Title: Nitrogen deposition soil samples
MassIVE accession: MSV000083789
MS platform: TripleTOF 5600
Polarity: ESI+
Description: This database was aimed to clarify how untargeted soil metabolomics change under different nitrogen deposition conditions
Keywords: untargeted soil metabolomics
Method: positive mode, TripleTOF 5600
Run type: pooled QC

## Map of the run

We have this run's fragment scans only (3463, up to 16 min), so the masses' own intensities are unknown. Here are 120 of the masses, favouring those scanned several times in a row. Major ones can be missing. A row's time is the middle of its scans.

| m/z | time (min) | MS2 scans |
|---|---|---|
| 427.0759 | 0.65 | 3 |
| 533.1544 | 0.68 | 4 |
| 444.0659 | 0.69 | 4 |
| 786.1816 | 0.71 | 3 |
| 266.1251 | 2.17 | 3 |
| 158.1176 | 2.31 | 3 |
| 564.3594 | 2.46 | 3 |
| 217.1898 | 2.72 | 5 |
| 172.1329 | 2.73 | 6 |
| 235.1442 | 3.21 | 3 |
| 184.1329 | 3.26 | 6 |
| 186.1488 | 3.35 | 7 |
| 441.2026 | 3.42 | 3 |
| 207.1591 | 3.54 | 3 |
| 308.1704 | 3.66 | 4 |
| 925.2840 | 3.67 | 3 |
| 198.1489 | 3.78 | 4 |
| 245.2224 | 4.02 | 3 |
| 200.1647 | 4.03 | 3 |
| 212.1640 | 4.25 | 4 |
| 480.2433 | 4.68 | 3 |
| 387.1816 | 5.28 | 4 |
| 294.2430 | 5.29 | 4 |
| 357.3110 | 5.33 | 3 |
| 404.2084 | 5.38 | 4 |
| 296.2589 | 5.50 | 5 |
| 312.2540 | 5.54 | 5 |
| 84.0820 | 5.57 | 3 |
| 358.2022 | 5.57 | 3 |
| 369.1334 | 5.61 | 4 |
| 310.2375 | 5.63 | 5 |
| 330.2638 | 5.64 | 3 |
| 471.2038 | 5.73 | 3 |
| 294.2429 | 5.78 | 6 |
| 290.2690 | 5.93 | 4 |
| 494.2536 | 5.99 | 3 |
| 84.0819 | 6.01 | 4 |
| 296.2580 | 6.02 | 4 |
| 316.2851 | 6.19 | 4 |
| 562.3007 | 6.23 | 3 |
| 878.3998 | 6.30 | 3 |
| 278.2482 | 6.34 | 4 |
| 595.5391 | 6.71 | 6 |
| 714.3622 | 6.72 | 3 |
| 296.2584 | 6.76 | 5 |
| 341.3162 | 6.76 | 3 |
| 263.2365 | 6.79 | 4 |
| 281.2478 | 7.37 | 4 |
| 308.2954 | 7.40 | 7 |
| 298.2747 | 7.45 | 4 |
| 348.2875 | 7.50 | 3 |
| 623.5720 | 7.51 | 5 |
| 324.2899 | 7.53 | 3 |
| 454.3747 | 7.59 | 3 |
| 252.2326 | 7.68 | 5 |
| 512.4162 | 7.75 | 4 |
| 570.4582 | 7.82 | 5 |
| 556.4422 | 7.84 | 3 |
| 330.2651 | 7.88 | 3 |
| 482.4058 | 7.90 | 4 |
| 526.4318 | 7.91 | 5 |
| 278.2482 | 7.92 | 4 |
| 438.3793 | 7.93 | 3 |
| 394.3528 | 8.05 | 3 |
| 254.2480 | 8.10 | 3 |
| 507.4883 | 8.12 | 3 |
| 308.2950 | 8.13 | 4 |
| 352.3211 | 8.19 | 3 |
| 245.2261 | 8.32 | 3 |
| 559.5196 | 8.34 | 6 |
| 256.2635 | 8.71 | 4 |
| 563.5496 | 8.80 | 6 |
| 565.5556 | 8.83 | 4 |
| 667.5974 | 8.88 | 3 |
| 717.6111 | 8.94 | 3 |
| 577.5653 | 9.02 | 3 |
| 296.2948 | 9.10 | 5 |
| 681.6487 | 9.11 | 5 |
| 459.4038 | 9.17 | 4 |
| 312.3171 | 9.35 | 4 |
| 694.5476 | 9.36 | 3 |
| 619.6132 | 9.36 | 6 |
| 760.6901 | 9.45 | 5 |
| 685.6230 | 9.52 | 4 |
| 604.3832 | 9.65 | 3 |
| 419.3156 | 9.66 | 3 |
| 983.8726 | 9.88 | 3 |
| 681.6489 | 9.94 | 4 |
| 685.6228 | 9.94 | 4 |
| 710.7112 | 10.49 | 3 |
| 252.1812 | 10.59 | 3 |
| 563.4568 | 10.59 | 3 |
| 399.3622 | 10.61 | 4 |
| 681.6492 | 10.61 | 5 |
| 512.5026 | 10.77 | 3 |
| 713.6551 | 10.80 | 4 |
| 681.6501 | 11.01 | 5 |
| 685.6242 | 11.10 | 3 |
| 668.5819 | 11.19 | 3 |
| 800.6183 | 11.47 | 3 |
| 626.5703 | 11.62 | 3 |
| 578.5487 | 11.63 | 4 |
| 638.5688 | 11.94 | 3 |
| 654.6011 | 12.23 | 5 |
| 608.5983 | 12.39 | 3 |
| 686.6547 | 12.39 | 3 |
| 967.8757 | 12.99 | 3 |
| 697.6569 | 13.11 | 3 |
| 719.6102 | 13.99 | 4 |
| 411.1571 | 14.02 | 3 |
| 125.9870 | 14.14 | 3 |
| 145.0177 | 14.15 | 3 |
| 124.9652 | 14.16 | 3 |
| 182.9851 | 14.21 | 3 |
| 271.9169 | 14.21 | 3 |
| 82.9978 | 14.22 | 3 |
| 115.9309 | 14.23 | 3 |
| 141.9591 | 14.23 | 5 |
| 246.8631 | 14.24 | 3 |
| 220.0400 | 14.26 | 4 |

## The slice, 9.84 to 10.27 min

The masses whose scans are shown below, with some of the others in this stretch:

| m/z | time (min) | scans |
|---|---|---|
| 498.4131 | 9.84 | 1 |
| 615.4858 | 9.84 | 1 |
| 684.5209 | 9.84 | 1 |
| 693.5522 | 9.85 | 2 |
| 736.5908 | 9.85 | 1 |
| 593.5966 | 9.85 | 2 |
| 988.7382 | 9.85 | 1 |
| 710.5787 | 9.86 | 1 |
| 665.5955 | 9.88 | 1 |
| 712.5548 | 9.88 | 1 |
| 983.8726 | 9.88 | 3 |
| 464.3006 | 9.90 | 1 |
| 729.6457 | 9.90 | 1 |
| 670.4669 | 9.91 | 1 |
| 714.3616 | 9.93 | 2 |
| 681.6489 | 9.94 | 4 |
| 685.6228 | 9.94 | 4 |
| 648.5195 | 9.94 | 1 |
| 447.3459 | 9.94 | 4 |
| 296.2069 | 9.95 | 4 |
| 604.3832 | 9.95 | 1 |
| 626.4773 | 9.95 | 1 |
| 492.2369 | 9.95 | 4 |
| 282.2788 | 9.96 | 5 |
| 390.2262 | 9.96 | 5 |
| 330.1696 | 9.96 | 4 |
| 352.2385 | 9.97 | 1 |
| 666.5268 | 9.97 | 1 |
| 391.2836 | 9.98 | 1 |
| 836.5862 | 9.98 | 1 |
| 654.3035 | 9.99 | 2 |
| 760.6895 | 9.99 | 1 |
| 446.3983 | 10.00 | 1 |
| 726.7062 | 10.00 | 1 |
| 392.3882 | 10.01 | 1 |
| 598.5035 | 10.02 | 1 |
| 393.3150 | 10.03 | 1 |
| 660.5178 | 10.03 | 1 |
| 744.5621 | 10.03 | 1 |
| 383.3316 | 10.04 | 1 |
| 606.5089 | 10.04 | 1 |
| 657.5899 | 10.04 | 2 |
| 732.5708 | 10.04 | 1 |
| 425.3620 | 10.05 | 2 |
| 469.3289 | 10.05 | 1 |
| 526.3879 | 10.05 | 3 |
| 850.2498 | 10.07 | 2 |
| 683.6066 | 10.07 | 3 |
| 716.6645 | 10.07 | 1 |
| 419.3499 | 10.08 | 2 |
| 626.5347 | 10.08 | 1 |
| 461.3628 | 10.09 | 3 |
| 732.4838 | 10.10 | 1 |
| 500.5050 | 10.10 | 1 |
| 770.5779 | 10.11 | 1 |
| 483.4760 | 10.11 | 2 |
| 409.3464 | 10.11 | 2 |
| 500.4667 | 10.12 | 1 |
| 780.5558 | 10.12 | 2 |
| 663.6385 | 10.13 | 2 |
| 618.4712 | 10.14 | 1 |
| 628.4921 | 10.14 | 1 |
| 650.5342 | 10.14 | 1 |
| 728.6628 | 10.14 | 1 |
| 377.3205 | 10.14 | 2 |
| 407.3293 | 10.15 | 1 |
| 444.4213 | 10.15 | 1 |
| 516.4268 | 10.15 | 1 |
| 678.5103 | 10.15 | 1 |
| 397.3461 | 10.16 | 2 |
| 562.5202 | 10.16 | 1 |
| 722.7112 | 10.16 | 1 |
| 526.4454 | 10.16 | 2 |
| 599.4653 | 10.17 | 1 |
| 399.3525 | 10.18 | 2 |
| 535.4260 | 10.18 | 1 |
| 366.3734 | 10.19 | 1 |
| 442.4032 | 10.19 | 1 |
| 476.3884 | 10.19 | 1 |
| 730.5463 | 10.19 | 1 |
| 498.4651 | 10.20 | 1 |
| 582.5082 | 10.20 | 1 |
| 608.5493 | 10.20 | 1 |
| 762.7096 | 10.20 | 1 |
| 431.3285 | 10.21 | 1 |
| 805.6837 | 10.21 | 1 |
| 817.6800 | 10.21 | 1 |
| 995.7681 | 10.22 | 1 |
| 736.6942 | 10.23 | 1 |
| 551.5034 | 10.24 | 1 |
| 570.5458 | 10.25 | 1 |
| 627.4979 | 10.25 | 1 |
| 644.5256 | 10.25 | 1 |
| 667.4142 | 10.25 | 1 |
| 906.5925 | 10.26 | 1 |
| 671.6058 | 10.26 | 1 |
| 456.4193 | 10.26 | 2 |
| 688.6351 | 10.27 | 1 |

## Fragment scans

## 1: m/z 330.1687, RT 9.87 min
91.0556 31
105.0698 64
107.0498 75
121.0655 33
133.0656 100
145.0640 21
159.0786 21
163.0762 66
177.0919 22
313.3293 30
C19H20O4, [M+NH4]+: 2,2`-{Methylenebis[(4,1-phenylene)oxymethylene]}bis(oxirane) or an isomer (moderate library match). c1cc(OCC2CO2)ccc1Cc1ccc(OCC2CO2)cc1.
Annotated peaks: 91.0556 C7H7+ | 107.0498 C7H7O+ | 121.0655 C8H9O+ | 133.0656 C9H9O+ (C10H15NO3 lost) | 145.0640 C10H9O+ (C9H15NO3 lost) | 163.0762 C10H11O2+ (C9H13NO2 lost)

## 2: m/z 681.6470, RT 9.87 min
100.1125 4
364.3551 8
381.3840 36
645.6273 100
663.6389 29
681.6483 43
Ion C42H85N2O4+, likely [M+H]+ of C42H84N2O4; structure open. (p = 0.98). Likely class: Fatty Acyls.
Ranked candidates for C42H84N2O4 [M+H]+: CCCCCCC(O)CCCCCCCCCCC(=O)NCCCCCCNC(=O)CCCCCCCCCCC(O)CCCCCC (0.46) | CCCCCCCCC(O)CCCCCCCCC(=O)NCCCCCCNC(=O)CCCCCCCCC(O)CCCCCCCC (0.05) | other (0.49)
Annotated peaks: 100.1125 C6H14N+ | 364.3551 C24H46NO+ | 381.3840 C24H49N2O+ | 645.6273 C42H81N2O2+ (2 H2O lost) | 663.6389 C42H83N2O3+ (H2O lost) | 681.6483 C42H85N2O4+ precursor

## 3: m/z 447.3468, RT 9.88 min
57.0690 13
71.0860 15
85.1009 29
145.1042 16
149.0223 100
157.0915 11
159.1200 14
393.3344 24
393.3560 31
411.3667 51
Ion C28H47O4+, likely [M+H]+ of C28H46O4; structure open. (p = 0.90). Likely class: Benzene and substituted derivatives.
Annotated peaks: 57.0690 C4H9+ | 71.0860 C5H11+ | 85.1009 C6H13+ | 149.0223 C8H5O3+ | 393.3344 C25H45O3+ (C3H2O lost)

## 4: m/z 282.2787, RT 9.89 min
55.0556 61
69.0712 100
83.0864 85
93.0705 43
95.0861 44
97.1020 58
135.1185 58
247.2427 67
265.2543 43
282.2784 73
Composition C18H36NO+; not identified further. (p = 0.99). Likely class: Fatty Acyls. Possibly formed in the source.
Annotated peaks: 55.0556 C4H7+ | 69.0712 C5H9+ | 83.0864 C6H11+ (C12H25NO lost) | 93.0705 C7H9+ | 95.0861 C7H11+ (C11H25NO lost) | 97.1020 C7H13+ (C11H23NO lost) | 247.2427 C18H31+ (H2O + NH3 lost) | 265.2543 C18H33O+ (NH3 lost) | 282.2784 C18H36NO+ precursor

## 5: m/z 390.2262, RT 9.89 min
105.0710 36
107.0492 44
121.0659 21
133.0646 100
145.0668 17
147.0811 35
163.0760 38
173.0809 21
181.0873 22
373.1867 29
Composition C22H32NO5+; not identified further. (p = 0.99).
Annotated peaks: 105.0710 C8H9+ | 107.0492 C7H7O+ | 121.0659 C8H9O+ | 133.0646 C9H9O+ | 147.0811 C10H11O+ | 163.0760 C10H11O2+ | 173.0809 C8H13O4+ | 181.0873 C10H13O3+

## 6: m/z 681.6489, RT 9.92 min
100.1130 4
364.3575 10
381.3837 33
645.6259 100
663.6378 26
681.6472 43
Ion C42H85N2O4+, likely [M+H]+ of C42H84N2O4; structure open. (p = 0.98).
Ranked candidates for C42H84N2O4 [M+H]+: CCCCCCC(O)CCCCCCCCCCC(=O)NCCCCCCNC(=O)CCCCCCCCCCC(O)CCCCCC (0.46) | CCCCCCCCC(O)CCCCCCCCC(=O)NCCCCCCNC(=O)CCCCCCCCC(O)CCCCCCCC (0.05) | other (0.49)
Annotated peaks: 100.1130 C6H14N+ | 364.3575 C24H46NO+ | 381.3837 C24H49N2O+ | 645.6259 C42H81N2O2+ (2 H2O lost) | 663.6378 C42H83N2O3+ (H2O lost) | 681.6472 C42H85N2O4+ precursor

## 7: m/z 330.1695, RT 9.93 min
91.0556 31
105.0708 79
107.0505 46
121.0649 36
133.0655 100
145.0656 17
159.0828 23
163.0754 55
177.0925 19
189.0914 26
Tentative: 2,2`-{Methylenebis[(4,1-phenylene)oxymethylene]}bis(oxirane) (C19H20O4, [M+NH4]+), c1cc(OCC2CO2)ccc1Cc1ccc(OCC2CO2)cc1, or a close isomer.
Annotated peaks: 91.0556 C7H7+ | 107.0505 C7H7O+ | 121.0649 C8H9O+ | 133.0655 C9H9O+ (C10H15NO3 lost) | 145.0656 C10H9O+ (C9H15NO3 lost) | 163.0754 C10H11O2+ (C9H13NO2 lost) | 189.0914 C12H13O2+ (C7H11NO2 lost)

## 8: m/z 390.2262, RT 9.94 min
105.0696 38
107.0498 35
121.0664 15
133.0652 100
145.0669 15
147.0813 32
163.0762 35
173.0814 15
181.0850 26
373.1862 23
Composition C22H32NO5+; not identified further. (p = 0.99).
Annotated peaks: 105.0696 C8H9+ | 107.0498 C7H7O+ | 133.0652 C9H9O+ | 147.0813 C10H11O+ | 163.0762 C10H11O2+ | 173.0814 C8H13O4+ | 181.0850 C10H13O3+

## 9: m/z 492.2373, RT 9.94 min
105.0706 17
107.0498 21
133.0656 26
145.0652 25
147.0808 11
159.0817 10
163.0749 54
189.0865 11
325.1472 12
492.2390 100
Composition C29H34NO6+; not identified further. (p = 0.99).
Annotated peaks: 105.0706 C8H9+ | 107.0498 C7H7O+ | 133.0656 C9H9O+ | 145.0652 C10H9O+ | 147.0808 C10H11O+ | 159.0817 C11H11O+ | 163.0749 C10H11O2+ | 492.2390 C29H34NO6+ precursor

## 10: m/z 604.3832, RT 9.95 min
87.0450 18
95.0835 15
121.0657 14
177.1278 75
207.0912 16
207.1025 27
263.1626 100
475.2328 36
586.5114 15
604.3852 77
[M+NH4]+ of C34H50O8: Cc1cc(CCC(=O)OCCOCCOCCOC(=O)CCc2cc(C)c(O)c(C(C)(C)C)c2)cc(C(C)(C)C)c1O, or an isomer much like it. (p = 0.92).
Ranked candidates for C34H50O8 [M+NH4]+: Cc1cc(CCC(=O)OCCOCCOCCOC(=O)CCc2cc(C)c(O)c(C(C)(C)C)c2)cc(C(C)(C)C)c1O (0.38) | Cc1cc(O)c(C(C)(C)C)cc1CCC(=O)OCCOCCOCCOC(=O)CCc1cc(C(C)(C)C)c(O)cc1C (0.05) | other (0.57)
Annotated peaks: 87.0450 C4H7O2+ | 121.0657 C8H9O+ | 177.1278 C12H17O+ | 207.1025 C12H15O3+ | 263.1626 C16H23O3+ | 475.2328 C26H35O8+ (C8H19N lost) | 604.3852 C34H54NO8+ precursor

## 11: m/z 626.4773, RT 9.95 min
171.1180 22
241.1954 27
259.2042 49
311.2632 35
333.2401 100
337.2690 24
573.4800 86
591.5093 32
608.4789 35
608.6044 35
Composition C39H64NO5+; not identified further. (p = 0.94).
Annotated peaks: 171.1180 C13H15+ | 241.1954 C18H25+ | 259.2042 C18H27O+ | 333.2401 C21H33O3+

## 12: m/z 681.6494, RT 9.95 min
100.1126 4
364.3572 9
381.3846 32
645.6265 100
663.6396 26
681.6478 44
Composition C42H85N2O4+; not identified further. (p = 0.98). Likely class: Fatty Acyls.
Annotated peaks: 100.1126 C6H14N+ | 364.3572 C24H46NO+ | 381.3846 C24H49N2O+ | 645.6265 C42H81N2O2+ (2 H2O lost) | 663.6396 C42H83N2O3+ (H2O lost) | 681.6478 C42H85N2O4+ precursor

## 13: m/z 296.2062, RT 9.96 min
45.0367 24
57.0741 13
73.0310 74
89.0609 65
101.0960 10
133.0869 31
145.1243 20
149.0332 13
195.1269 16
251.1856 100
Ion C13H30NO6+, likely [M+NH4]+ of C13H26O6; structure open. (p = 0.91).
Ranked candidates for C13H26O6 [M+NH4]+: CCCCOCCOCCOCCOCCOC=O (in silico) (0.22) | other (0.78)
Annotated peaks: 89.0609 C4H9O2+ | 101.0960 C6H13O+ (C7H17NO5 lost) | 133.0869 C6H13O3+ (C7H17NO3 lost) | 251.1856 C12H27O5+ (CH3NO lost)

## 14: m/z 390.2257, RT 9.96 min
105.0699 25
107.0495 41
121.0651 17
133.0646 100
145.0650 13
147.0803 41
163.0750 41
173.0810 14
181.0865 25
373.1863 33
Composition C22H32NO5+; not identified further. (p = 0.99).
Annotated peaks: 105.0699 C8H9+ | 107.0495 C7H7O+ | 121.0651 C8H9O+ | 133.0646 C9H9O+ | 145.0650 C10H9O+ | 147.0803 C10H11O+ | 163.0750 C10H11O2+ | 173.0810 C8H13O4+ | 181.0865 C10H13O3+

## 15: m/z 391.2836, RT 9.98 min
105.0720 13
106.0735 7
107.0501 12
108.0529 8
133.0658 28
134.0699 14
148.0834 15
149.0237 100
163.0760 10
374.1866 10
Ion C24H39O4+, likely [M+H]+ of C24H38O4; structure open. (p = 0.91).
Annotated peaks: 107.0501 C7H7O+ | 133.0658 C9H9O+ | 149.0237 C8H5O3+ | 163.0760 C10H11O2+

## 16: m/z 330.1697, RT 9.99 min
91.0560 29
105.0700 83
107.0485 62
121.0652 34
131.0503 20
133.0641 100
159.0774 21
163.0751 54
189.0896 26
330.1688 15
Tentative: 2,2`-{Methylenebis[(4,1-phenylene)oxymethylene]}bis(oxirane) (C19H20O4, [M+NH4]+), C(Oc1ccc(Cc2ccc(OCC3CO3)cc2)cc1)C1CO1, or a close isomer.
Annotated peaks: 107.0485 C7H7O+ | 121.0652 C8H9O+ | 133.0641 C9H9O+ (C10H15NO3 lost) | 163.0751 C10H11O2+ (C9H13NO2 lost) | 330.1688 C19H24NO4+ precursor

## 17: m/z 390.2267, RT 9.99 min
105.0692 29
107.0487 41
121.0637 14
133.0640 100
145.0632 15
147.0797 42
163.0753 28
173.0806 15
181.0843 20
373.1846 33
Composition C22H32NO5+; not identified further. (p = 0.99).
Annotated peaks: 105.0692 C8H9+ | 107.0487 C7H7O+ | 121.0637 C8H9O+ | 133.0640 C9H9O+ | 147.0797 C10H11O+ | 163.0753 C10H11O2+ | 173.0806 C8H13O4+

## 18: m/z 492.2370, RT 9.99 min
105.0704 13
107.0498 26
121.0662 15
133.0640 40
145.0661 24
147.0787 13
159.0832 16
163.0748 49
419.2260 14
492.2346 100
Ion C29H34NO6+, likely [M+NH4]+ of C29H30O6; structure open. (p = 0.91).
Ranked candidates for C29H30O6 [M+NH4]+: c1ccc(OCC2CO2)c(Cc2cccc(Cc3ccccc3OCC3CO3)c2OCC2CO2)c1 (0.09) | CC(c1ccc(OCC2CO2)cc1)(c1ccc(OCC2CO2)cc1)c1ccc(OCC2CO2)cc1 (0.06) | c1cc(OCC2CO2)ccc1Cc1ccc(Cc2ccc(OCC3CO3)cc2)c(OCC2CO2)c1 (0.04) | other (0.81)
Annotated peaks: 105.0704 C8H9+ | 107.0498 C7H7O+ | 121.0662 C8H9O+ | 133.0640 C9H9O+ | 145.0661 C10H9O+ | 163.0748 C10H11O2+ | 492.2346 C29H34NO6+ precursor

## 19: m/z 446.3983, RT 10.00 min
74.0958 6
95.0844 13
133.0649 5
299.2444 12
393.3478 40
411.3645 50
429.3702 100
Ion C29H52NO2+, likely [M+NH4]+ of C29H48O2; structure open. (p = 0.95). Likely class: Steroids and steroid derivatives.
Ranked candidates for C29H48O2 [M+NH4]+: CCC(CCC(C)C1CCC2C3C(=O)C=C4CC(O)CCC4(C)C3CCC12C)C(C)C (0.26) | Stigmastane-3,6-dione, CCC(CCC(C)C1CCC2C3CC(=O)C4CC(=O)CCC4(C)C3CCC12C)C(C)C (0.10) | CCC12C3=CCC4CC(=O)CCC4(C)C3CCC1(C)C(C(C)CCCC(C)C)CC2O (0.08) | CC(=O)C1CC2(C)C(CCC3C2CCC2(C)C(C(C)CCCC(C)C)CCC32)CC1=O (0.07) | CC(=O)C1CC2CCC3C(CCC4(C)C(C(C)CCCC(C)C)CCC34)C2(C)CC1=O (0.05) | other (0.44)
Annotated peaks: 95.0844 C7H11+ | 133.0649 C9H9O+ | 411.3645 C29H47O+ (H2O + NH3 lost) | 429.3702 C29H49O2+ (NH3 lost)

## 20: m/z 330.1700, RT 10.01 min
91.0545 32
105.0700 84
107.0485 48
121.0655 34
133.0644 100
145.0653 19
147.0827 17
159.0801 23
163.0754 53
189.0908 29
[M+NH4]+ of C19H20O4. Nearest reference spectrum 2,2`-{Methylenebis[(4,1-phenylene)oxymethylene]}bis(oxirane), c1cc(OCC2CO2)ccc1Cc1ccc(OCC2CO2)cc1; the fit is partial, so an isomer is as likely.
Annotated peaks: 91.0545 C7H7+ | 107.0485 C7H7O+ | 121.0655 C8H9O+ | 133.0644 C9H9O+ (C10H15NO3 lost) | 145.0653 C10H9O+ (C9H15NO3 lost) | 159.0801 C11H11O+ (C8H13NO3 lost) | 163.0754 C10H11O2+ (C9H13NO2 lost) | 189.0908 C12H13O2+ (C7H11NO2 lost)

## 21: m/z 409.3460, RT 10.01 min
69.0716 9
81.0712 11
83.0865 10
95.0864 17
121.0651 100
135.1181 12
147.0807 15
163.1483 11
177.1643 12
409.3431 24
Ion C29H45O+, likely [M+H]+ of C29H44O; structure open. (p = 0.91). Likely class: Steroids and steroid derivatives.
Ranked candidates for C29H44O [M+H]+: C=C(C)C(CC)CCC(C)C1CCC2C3CCC4=CC(=O)C=CC4(C)C3CCC12C (in silico) (0.14) | other (0.86)
Annotated peaks: 81.0712 C6H9+ | 83.0865 C6H11+ | 95.0864 C7H11+ | 121.0651 C8H9O+ | 135.1181 C10H15+ | 147.0807 C10H11O+ | 163.1483 C12H19+ | 177.1643 C13H21+ | 409.3431 C29H45O+ precursor

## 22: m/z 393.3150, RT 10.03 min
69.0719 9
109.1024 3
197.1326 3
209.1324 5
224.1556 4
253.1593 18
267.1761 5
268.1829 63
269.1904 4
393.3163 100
Composition C28H41O+; not identified further. (p = 0.95).
Annotated peaks: 109.1024 C8H13+ | 197.1326 C15H17+ (C13H24O lost) | 209.1324 C16H17+ (C12H24O lost) | 253.1593 C18H21O+ (C10H20 lost) | 267.1761 C19H23O+ (C9H18 lost) | 269.1904 C19H25O+ (C9H16 lost) | 393.3163 C28H41O+ precursor

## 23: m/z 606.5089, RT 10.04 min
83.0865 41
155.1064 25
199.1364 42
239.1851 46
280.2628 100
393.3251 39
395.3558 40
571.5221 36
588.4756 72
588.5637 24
Best ion formula, uncertain: C37H68NO5+. Another ion of the same compound would help confirm this. (p = 0.67).
Annotated peaks: 83.0865 C6H11+ | 155.1064 C9H15O2+ | 280.2628 C18H34NO+

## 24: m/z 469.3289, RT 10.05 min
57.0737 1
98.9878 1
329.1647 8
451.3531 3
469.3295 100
Best ion formula, uncertain: C28H46NaO4+. A better scan would help confirm this.

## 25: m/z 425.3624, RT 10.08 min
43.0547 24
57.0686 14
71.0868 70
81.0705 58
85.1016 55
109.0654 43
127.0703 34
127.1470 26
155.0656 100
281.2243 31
DINCH, C26H48O4, [M+H]+, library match (level 2). SMILES CC(C)CCCCCCOC(=O)C1CCCCC1C(=O)OCCCCCCC(C)C.
Annotated peaks: 71.0868 C5H11+ | 81.0705 C6H9+ | 85.1016 C6H13+ | 109.0654 C7H9O+ | 127.1470 C9H19+

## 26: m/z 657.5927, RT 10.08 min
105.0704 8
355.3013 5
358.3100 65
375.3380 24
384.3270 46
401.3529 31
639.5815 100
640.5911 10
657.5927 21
Best ion formula, uncertain: C42H77N2O3+. (p = 0.85).
Annotated peaks: 105.0704 C8H9+ | 355.3013 C25H39O+ | 358.3100 C24H40NO+ | 375.3380 C24H43N2O+ | 384.3270 C26H42NO+ | 401.3529 C26H45N2O+ | 639.5815 C42H75N2O2+ (H2O lost) | 657.5927 C42H77N2O3+ precursor

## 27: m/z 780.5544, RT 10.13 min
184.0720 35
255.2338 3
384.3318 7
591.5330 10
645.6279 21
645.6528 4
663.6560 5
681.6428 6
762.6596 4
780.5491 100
phosphatidylcholine; PC 36:5; C44H78NO8P; [M+H]+.
Annotated peaks: 184.0720 C5H15NO4P+ | 255.2338 C16H31O2+ | 591.5330 C38H71O4+ (C6H8NO4P lost) | 780.5491 C44H79NO8P+ precursor

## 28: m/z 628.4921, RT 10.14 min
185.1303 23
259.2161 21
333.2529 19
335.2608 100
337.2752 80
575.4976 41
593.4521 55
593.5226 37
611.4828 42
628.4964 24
Composition C39H66NO5+; not identified further. (p = 0.99).
Annotated peaks: 337.2752 C21H37O3+ | 593.4521 C39H61O4+ (H2O + NH3 lost) | 628.4964 C39H66NO5+ precursor

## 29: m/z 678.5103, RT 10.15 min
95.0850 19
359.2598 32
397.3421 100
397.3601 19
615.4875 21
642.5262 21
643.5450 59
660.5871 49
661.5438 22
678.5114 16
Formula only (level 4): ion C43H68NO5+; adduct uncertain.
Annotated peaks: 95.0850 C7H11+ | 359.2598 C23H35O3+ | 678.5114 C43H68NO5+ precursor

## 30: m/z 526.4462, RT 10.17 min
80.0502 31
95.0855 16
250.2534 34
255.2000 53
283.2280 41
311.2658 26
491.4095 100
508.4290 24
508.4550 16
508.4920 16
Formula only (level 4): ion C31H60NO5+; adduct uncertain.
Annotated peaks: 95.0855 C7H11+ | 250.2534 C17H32N+ | 283.2280 C17H31O3+ | 491.4095 C31H55O4+ (H2O + NH3 lost)

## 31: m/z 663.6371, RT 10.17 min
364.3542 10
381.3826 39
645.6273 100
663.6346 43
Ion C42H83N2O3+, likely [M+H]+ of C42H82N2O3; structure open. (p = 0.76). Likely class: Fatty Acyls.
Ranked candidates: CCCCCCC(O)CCCCCCCCCCC(=O)NCCCCCCNC(=O)CCCCCCCCCCC(O)CCCCCC as [M+H-H2O]+ (0.06) | CCCCCCCCC=CCCCCCCCC(=O)NCCCCCCNC(=O)CCCCCCCCCCC(O)CCCCCC as [M+H]+ (in silico) (0.06) | other (0.88)
Annotated peaks: 381.3826 C24H49N2O+ | 645.6273 C42H81N2O2+ (H2O lost) | 663.6346 C42H83N2O3+ precursor

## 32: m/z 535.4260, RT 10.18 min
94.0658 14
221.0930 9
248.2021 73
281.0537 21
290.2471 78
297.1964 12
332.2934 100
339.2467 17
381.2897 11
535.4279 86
Small ions: 94.0658 C6H8N+.

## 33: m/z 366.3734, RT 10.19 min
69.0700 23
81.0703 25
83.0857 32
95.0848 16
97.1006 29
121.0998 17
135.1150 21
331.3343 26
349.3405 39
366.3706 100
Composition C24H48NO+; not identified further. (p = 1.00).
Annotated peaks: 69.0700 C5H9+ | 81.0703 C6H9+ | 83.0857 C6H11+ | 95.0848 C7H11+ | 97.1006 C7H13+ | 331.3343 C24H43+ (H2O + NH3 lost) | 366.3706 C24H48NO+ precursor

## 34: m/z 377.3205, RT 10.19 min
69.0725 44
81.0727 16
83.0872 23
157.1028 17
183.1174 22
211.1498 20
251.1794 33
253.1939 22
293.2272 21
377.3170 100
No confident match or formula.

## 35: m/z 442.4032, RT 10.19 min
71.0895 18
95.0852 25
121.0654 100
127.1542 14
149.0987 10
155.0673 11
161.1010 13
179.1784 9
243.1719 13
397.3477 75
Best ion formula, uncertain: C30H52NO+. A better scan would help confirm this. (p = 0.84).
Ranked candidates for C30H51NO [M+H]+: C=C(C)C1CCC2(CN)CCC3(C)C(CCC4C5(C)CCC(O)C(C)(C)C5CCC43C)C12 (0.07) | CC1(C)CCC2(CN)CCC3(C)C(=CCC4C5(C)CCC(O)C(C)(C)C5CCC43C)C2C1 (0.06) | C=C(C)C1CCC2(CO)CCC3(C)C(CCC4C5(C)CCC(N)C(C)(C)C5CCC43C)C12 (0.06) | CC1(CO)CCC2(C)CCC3(C)C(=CCC4C5(C)CCCNC(C)(C)C5CCC43C)C2C1 (0.04) | other (0.77)
Annotated peaks: 95.0852 C7H11+ | 121.0654 C8H9O+ | 179.1784 C13H23+ | 397.3477 C28H45O+ (C2H7N lost)

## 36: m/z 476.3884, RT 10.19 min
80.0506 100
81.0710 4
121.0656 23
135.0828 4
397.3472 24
Best ion formula, uncertain: C31H51NNaO+. Another ion of the same compound would help confirm this. (p = 0.54).
Annotated peaks: 80.0506 C5H6N+ | 81.0710 C6H9+ | 121.0656 C8H9O+

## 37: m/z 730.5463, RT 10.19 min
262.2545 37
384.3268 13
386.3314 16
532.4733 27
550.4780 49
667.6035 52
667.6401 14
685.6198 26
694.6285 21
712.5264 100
Best ion formula, uncertain: C40H76NO10+. A better scan would help confirm this.

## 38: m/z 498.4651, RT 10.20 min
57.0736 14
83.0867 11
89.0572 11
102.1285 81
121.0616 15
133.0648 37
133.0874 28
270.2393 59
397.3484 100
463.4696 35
Small ions: 102.1285 C6H16N+, 83.0867 C6H11+.

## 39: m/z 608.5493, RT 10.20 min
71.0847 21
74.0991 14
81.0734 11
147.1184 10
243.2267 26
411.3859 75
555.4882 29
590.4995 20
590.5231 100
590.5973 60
Small ions: 71.0847 C5H11+.

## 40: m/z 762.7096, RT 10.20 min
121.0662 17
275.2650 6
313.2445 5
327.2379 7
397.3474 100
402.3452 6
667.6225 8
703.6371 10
Precursor loses C3H9N to 703.6371. Small ions: 121.0662 C8H9O+.

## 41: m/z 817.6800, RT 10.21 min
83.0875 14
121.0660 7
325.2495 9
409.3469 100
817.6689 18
Composition C58H89O2+; not identified further. (p = 0.93).
Annotated peaks: 121.0660 C8H9O+ | 409.3469 C29H45O+

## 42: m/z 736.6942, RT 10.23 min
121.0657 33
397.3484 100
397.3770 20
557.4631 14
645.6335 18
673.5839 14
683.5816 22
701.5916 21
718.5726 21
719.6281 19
Best ion formula, uncertain: C50H90NO2+.

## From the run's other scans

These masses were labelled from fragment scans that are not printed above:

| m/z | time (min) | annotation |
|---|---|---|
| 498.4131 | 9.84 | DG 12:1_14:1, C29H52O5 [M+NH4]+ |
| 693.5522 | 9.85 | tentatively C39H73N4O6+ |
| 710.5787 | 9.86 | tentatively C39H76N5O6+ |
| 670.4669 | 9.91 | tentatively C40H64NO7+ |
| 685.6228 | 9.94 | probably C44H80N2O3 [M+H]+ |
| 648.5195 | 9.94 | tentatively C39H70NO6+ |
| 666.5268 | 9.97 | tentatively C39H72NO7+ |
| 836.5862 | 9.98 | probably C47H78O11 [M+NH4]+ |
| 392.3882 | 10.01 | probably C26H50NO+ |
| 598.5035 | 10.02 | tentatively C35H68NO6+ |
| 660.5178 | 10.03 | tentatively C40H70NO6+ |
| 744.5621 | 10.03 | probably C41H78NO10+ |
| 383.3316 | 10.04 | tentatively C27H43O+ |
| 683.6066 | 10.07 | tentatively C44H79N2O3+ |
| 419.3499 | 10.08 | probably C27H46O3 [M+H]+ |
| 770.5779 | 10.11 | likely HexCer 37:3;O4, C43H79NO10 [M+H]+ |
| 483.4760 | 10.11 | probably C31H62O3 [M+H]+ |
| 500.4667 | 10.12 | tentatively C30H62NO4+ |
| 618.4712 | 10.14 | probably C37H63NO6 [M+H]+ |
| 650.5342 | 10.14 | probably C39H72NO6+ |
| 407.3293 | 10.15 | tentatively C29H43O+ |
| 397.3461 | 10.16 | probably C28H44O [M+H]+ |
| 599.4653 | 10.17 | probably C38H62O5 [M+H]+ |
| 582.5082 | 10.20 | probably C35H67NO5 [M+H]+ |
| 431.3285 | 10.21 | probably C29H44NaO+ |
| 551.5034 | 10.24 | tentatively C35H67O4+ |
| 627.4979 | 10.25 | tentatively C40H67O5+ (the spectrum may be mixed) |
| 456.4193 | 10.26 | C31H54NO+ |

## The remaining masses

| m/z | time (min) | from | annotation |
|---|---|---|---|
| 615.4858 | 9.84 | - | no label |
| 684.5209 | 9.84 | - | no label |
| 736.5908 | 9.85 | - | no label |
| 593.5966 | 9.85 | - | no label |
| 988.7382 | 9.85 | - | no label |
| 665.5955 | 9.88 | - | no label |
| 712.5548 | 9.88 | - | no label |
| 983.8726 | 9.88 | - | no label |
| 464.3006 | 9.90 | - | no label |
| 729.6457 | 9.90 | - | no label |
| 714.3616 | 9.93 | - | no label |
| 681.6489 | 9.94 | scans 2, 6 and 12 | probably C42H84N2O4 [M+H]+ |
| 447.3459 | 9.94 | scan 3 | probably C28H46O4 [M+H]+ |
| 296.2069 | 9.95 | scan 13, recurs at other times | probably C13H26O6 [M+NH4]+ (perhaps background, or a peak's tail) |
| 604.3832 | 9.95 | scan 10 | Cc1cc(CCC(=O)OCCOCCOCCOC(=O)CCc2cc(C)c(O)c(C(C)(C)C)c2)cc(C(C)(C)C)c1O or an isomer, C34H50O8 [M+NH4]+, usually a lab contaminant |
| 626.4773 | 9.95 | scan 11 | C39H64NO5+ |
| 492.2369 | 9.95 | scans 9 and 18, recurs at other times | probably C29H30O6 [M+NH4]+ (perhaps background, or a peak's tail) |
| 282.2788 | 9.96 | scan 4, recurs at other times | C18H36NO+ (perhaps background, or a peak's tail) |
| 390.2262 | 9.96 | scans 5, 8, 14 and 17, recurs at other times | C22H32NO5+ (perhaps background, or a peak's tail) |
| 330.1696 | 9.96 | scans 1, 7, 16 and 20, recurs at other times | tentatively 2,2`-{Methylenebis[(4,1-phenylene)oxymethylene]}bis(oxirane) or an isomer, C19H20O4 [M+NH4]+, usually a lab contaminant (perhaps background, or a peak's tail) |
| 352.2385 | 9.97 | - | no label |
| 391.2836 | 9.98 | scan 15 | probably C24H38O4 [M+H]+ |
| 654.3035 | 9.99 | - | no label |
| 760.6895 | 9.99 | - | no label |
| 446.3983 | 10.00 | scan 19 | probably C29H48O2 [M+NH4]+ |
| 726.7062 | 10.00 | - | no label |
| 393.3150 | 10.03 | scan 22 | C28H41O+ |
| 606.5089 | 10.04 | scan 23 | tentatively C37H68NO5+ |
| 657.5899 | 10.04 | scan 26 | tentatively C42H77N2O3+ |
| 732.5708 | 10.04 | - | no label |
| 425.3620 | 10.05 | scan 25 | putatively DINCH, C26H48O4 [M+H]+, usually a lab contaminant |
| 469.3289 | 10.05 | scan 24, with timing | tentatively C28H46NaO4+, though it may just be [M+2Na-H]+ of the molecule that gives 425.3620 (putatively DINCH), usually a lab contaminant |
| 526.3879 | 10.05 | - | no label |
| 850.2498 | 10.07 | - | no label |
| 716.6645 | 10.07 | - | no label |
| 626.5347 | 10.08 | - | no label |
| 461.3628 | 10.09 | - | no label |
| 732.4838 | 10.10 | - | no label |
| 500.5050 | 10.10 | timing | probably [M+NH4]+ of the molecule that gives 483.4760 (C31H62O3) |
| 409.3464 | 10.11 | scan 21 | probably C29H44O [M+H]+ |
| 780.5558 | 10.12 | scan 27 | PC 36:5, C44H78NO8P [M+H]+ |
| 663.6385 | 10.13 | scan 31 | probably C42H82N2O3 [M+H]+ |
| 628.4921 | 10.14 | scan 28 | C39H66NO5+ |
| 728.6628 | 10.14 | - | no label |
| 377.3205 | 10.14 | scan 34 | no label |
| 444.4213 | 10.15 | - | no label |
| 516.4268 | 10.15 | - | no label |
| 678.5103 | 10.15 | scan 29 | C43H68NO5+ |
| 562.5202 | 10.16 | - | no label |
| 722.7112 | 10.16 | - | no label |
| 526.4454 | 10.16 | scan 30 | C31H60NO5+ |
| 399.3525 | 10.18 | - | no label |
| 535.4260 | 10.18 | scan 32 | no label |
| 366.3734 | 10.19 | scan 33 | C24H48NO+ |
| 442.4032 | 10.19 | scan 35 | tentatively C30H52NO+ |
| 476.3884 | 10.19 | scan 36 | tentatively C31H51NNaO+ |
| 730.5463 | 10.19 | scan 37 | tentatively C40H76NO10+ |
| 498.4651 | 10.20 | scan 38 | no label |
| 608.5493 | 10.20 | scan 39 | no label |
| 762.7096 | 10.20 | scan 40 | no label |
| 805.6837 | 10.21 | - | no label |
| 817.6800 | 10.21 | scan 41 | C58H89O2+ |
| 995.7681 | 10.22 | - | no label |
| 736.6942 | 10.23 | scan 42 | tentatively C50H90NO2+ |
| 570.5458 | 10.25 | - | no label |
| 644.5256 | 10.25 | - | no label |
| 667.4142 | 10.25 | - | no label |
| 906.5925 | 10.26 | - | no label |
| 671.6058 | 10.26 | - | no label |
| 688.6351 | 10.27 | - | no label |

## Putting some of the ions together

- At 10.11 min, 2 masses probably come from one molecule, C31H62O3: 483.4760 [M+H]+ and 500.5050 [M+NH4]+.